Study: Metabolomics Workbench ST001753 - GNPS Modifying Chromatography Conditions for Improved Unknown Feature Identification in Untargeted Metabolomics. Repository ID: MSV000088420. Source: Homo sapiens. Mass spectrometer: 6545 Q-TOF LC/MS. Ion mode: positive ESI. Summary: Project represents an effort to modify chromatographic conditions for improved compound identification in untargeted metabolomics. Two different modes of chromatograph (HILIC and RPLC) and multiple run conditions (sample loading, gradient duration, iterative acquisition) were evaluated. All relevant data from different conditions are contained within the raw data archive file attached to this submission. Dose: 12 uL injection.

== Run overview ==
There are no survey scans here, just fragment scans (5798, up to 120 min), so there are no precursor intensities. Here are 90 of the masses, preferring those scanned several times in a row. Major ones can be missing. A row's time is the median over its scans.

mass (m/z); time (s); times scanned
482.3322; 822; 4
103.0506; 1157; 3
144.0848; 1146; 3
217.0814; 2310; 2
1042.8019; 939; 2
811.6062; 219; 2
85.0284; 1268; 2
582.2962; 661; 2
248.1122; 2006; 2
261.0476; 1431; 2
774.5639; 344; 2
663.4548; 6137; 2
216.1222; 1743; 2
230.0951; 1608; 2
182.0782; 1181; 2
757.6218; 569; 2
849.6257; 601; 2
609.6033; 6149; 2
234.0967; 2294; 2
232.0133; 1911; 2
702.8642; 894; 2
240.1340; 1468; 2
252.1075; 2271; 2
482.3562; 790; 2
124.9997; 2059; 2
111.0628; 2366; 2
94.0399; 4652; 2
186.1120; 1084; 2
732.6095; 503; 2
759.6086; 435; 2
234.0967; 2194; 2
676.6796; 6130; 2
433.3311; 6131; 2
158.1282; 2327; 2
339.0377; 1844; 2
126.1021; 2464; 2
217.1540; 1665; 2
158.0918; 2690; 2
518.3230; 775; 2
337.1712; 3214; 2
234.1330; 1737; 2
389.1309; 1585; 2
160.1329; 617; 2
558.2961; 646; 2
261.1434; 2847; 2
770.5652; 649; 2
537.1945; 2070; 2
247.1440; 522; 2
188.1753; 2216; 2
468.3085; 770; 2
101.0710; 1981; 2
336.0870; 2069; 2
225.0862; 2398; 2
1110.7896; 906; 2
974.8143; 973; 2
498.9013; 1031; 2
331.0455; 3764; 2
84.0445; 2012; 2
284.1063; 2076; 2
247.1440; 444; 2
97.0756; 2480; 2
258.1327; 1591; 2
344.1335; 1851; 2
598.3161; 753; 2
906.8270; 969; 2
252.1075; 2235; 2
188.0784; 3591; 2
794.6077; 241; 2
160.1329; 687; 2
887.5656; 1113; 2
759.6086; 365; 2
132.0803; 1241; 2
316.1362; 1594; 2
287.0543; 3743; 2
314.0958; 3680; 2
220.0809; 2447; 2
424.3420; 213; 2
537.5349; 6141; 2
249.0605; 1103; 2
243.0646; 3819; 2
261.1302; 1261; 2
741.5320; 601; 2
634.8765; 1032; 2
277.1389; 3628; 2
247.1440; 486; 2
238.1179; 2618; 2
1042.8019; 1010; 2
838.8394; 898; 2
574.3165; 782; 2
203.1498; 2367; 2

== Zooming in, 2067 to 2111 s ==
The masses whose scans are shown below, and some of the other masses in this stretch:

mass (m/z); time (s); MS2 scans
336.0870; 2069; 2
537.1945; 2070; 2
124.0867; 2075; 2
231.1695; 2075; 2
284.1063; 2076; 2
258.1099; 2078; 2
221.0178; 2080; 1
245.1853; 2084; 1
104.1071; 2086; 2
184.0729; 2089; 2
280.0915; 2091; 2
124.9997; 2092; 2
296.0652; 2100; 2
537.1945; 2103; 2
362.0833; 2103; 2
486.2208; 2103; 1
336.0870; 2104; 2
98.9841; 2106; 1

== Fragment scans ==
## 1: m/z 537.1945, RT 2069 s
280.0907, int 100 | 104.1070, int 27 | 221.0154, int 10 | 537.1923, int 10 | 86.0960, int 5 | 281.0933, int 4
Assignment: The ion is C16H40N2NaO12P2+. (p = 0.97).
Annotated peaks:
86.0960: C5H12N+
104.1070: C5H14NO+
280.0907: C8H20NNaO6P+
537.1923: C16H40N2NaO12P2+ (precursor)

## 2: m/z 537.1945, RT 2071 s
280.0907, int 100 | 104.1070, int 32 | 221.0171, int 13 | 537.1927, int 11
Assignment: The ion is C16H40N2NaO12P2+. (p = 0.97). Class: Glycerophospholipids.
Annotated peaks:
104.1070: C5H14NO+
280.0907: C8H20NNaO6P+
537.1927: C16H40N2NaO12P2+ (precursor)

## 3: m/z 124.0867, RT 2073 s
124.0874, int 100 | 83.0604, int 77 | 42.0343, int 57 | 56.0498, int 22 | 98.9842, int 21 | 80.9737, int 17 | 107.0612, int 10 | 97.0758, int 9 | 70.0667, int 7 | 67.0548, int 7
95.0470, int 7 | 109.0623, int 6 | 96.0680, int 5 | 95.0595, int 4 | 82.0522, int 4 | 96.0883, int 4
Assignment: The ion is C6H10N3+. (p = 1.00).
Annotated peaks:
42.0343: C2H4N+
56.0498: C3H6N+
67.0548: C5H7+
83.0604: C4H7N2+
95.0595: C5H7N2+
97.0758: C5H9N2+
107.0612: C6H7N2+
124.0874: C6H10N3+ (precursor)

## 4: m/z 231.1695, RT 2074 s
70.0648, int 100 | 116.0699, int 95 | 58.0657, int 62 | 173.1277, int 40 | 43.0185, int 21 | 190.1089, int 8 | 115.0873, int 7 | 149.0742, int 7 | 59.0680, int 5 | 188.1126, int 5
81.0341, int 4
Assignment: The ion is C11H23N2O3+. (p = 0.98).
Annotated peaks:
43.0185: C2H3O+
58.0657: C3H8N+
70.0648: C4H8N+
81.0341: C5H5O+
115.0873: C5H11N2O+
116.0699: C5H10NO2+
173.1277: C8H17N2O2+

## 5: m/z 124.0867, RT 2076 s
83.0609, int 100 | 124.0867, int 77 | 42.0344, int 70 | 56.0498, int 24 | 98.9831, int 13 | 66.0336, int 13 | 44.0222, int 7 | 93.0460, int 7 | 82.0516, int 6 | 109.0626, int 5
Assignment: The ion is C6H10N3+. (p = 1.00).
Annotated peaks:
42.0344: C2H4N+
56.0498: C3H6N+
66.0336: C4H4N+
83.0609: C4H7N2+
124.0867: C6H10N3+ (precursor)

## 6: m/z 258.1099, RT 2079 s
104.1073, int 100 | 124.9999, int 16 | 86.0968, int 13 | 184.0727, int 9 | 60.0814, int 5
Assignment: Level 2: Glycero-3-phosphocholine | C8H20NO6P | [M+H]+ | [N+](C)(C)(C)CCOP(=O)([O-])OCC(O)CO. Compound class: Lipids and lipid-like molecules > Glycerophospholipids.
Annotated peaks:
60.0814: C3H10N+
86.0968: C5H12N+
104.1073: C5H14NO+
124.9999: C2H6O4P+
184.0727: C5H15NO4P+

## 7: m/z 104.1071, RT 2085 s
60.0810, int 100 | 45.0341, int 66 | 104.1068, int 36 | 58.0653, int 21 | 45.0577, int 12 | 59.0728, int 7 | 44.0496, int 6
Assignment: Choline, C5H14NO, [M]+, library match (level 2). SMILES C[N+](C)(C)CCO.
Annotated peaks:
44.0496: C2H6N+
45.0341: C2H5O+
58.0653: C3H8N+ dimethyliminium
60.0810: C3H10N+ protonated trimethylamine
104.1068: C5H14NO+ (precursor)

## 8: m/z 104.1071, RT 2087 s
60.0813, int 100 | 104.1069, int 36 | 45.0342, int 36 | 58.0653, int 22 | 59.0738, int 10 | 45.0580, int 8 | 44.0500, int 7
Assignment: Putatively Choline (C5H14NO, [M]+): C[N+](C)(C)CCO.
Annotated peaks:
44.0500: C2H6N+
45.0342: C2H5O+
58.0653: C3H8N+ dimethyliminium
60.0813: C3H10N+ protonated trimethylamine
104.1069: C5H14NO+ (precursor)

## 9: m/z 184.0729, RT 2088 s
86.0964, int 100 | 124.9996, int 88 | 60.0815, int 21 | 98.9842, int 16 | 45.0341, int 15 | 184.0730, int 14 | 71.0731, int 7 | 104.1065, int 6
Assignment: The ion is C5H15NO4P+. (p = 1.00).
Annotated peaks:
45.0341: C2H5O+
60.0815: C3H10N+
86.0964: C5H12N+
98.9842: H4O4P+
104.1065: C5H14NO+
124.9996: C2H6O4P+
184.0730: C5H15NO4P+ (precursor)

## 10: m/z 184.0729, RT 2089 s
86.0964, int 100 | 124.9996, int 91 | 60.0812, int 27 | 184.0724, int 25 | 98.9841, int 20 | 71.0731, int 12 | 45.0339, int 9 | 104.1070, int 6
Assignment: The ion is C5H15NO4P+. (p = 1.00).
Annotated peaks:
45.0339: C2H5O+
60.0812: C3H10N+
86.0964: C5H12N+
98.9841: H4O4P+
104.1070: C5H14NO+
124.9996: C2H6O4P+
184.0724: C5H15NO4P+ (precursor)

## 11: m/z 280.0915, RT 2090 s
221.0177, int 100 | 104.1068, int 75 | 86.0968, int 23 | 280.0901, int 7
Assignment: Putatively Glycero-3-phosphocholine (C8H20NO6P, [M+Na]+): C[N+](C)(C)CCOP(=O)([O-])OCC(O)CO.
Annotated peaks:
86.0968: C5H12N+
104.1068: C5H14NO+ choline
221.0177: C5H11NaO6P+
280.0901: C8H20NNaO6P+ (precursor)

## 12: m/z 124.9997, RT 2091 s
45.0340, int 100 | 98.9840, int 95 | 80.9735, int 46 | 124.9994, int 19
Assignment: The ion is C2H6O4P+. Possibly formed in the source. (p = 0.99).
Annotated peaks:
45.0340: C2H5O+
80.9735: H2O3P+
98.9840: H4O4P+
124.9994: C2H6O4P+ (precursor)

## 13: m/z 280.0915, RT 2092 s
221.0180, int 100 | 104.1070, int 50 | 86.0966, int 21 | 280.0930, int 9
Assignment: Glycero-3-phosphocholine, C[N+](C)(C)CCOP(=O)([O-])OCC(O)CO; C8H20NO6P, [M+Na]+. No standard was run. (p = 0.98). Class: Glycerophospholipids.
Annotated peaks:
86.0966: C5H12N+
104.1070: C5H14NO+ choline
221.0180: C5H11NaO6P+
280.0930: C8H20NNaO6P+ (precursor)
Structure candidates for C8H20NO6P [M+Na]+, most likely first:
Glycero-3-phosphocholine, C[N+](C)(C)CCOP(=O)([O-])OCC(O)CO 0.98
none of these 0.02

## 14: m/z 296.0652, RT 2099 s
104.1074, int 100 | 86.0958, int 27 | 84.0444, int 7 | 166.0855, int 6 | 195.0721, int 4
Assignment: Glycero-3-phosphocholine, C[N+](C)(C)CCOP(=O)([O-])OCC(O)CO; C8H20NO6P, [M+K]+. No standard was run. (p = 0.93). Class: Glycerophospholipids.
Annotated peaks:
84.0444: C4H6NO+
86.0958: C5H12N+
104.1074: C5H14NO+ choline
Structure candidates for C8H20NO6P [M+K]+, most likely first:
Glycero-3-phosphocholine, C[N+](C)(C)CCOP(=O)([O-])OCC(O)CO 0.93
none of these 0.07

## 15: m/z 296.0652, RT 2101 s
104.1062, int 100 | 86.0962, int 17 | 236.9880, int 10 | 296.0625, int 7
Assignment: Glycero-3-phosphocholine, C[N+](C)(C)CCOP(=O)([O-])OCC(O)CO; C8H20NO6P, [M+K]+. No standard was run. (p = 0.95).
Annotated peaks:
86.0962: C5H12N+
104.1062: C5H14NO+ choline
296.0625: C8H20KNO6P+ (precursor)
Structure candidates for C8H20NO6P [M+K]+, most likely first:
Glycero-3-phosphocholine, C[N+](C)(C)CCOP(=O)([O-])OCC(O)CO 0.95
none of these 0.05

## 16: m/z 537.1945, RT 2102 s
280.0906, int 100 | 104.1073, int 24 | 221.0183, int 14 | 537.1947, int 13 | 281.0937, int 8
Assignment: Appears at about the same time as scan 14, and the two masses fit one molecule, C8H20NO6P, as [M+K]+ there and [2M+Na]+ here. That would make the ion C16H40N2NaO12P2+.
Annotated peaks:
104.1073: C5H14NO+
280.0906: C8H20NNaO6P+
537.1947: C16H40N2NaO12P2+ (precursor)

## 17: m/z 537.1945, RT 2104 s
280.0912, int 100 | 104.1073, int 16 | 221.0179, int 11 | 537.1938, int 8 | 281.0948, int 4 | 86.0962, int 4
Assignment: Appears at about the same time as scan 14, and the two masses fit one molecule, C8H20NO6P, as [M+K]+ there and [2M+Na]+ here. So this ion is probably C16H40N2NaO12P2+.
Annotated peaks:
86.0962: C5H12N+
104.1073: C5H14NO+
280.0912: C8H20NNaO6P+
537.1938: C16H40N2NaO12P2+ (precursor)

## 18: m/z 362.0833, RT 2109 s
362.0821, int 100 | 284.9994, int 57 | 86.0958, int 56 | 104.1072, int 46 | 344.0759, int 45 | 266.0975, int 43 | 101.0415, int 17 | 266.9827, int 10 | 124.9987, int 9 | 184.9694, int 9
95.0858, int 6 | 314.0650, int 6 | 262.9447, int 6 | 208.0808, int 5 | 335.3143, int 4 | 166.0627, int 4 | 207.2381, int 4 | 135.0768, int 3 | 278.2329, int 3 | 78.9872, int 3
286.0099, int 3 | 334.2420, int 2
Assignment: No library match. Formula candidates: C21H16NO3S+ 0.29. Small ions: 104.1072 C5H14NO+, 95.0858 C7H11+, 86.0958 C5H12N+. Possible markers: 104.1072 (choline), 86.0958 (leucine or isoleucine immonium).

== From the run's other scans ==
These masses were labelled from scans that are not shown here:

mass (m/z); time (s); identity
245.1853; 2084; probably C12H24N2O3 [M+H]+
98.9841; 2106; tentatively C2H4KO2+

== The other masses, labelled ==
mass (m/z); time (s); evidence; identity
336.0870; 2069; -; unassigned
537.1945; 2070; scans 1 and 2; C16H40N2NaO12P2+
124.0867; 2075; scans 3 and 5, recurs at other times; C6H10N3+ (perhaps background, or a peak's tail)
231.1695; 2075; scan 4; C11H23N2O3+
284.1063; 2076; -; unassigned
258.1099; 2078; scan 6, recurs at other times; putatively Glycero-3-phosphocholine, C8H20NO6P [M+H]+ (perhaps background, or a peak's tail)
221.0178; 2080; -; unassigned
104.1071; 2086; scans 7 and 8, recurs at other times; putatively Choline, C5H14NO [M]+ (perhaps background, or a peak's tail)
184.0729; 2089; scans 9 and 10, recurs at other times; C5H15NO4P+ (perhaps background, or a peak's tail)
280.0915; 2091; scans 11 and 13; putatively Glycero-3-phosphocholine, C8H20NO6P [M+Na]+
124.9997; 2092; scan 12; C2H6O4P+
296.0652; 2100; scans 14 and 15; Glycero-3-phosphocholine, C8H20NO6P [M+K]+
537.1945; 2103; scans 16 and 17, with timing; probably [2M+Na]+ of the molecule that gives 296.0652 (Glycero-3-phosphocholine)
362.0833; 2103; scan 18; unassigned
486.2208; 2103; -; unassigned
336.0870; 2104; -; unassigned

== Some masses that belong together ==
- At 2100 s, 2 masses probably come from one molecule, Glycero-3-phosphocholine (C8H20NO6P): 296.0652 [M+K]+ and 537.1945 [2M+Na]+.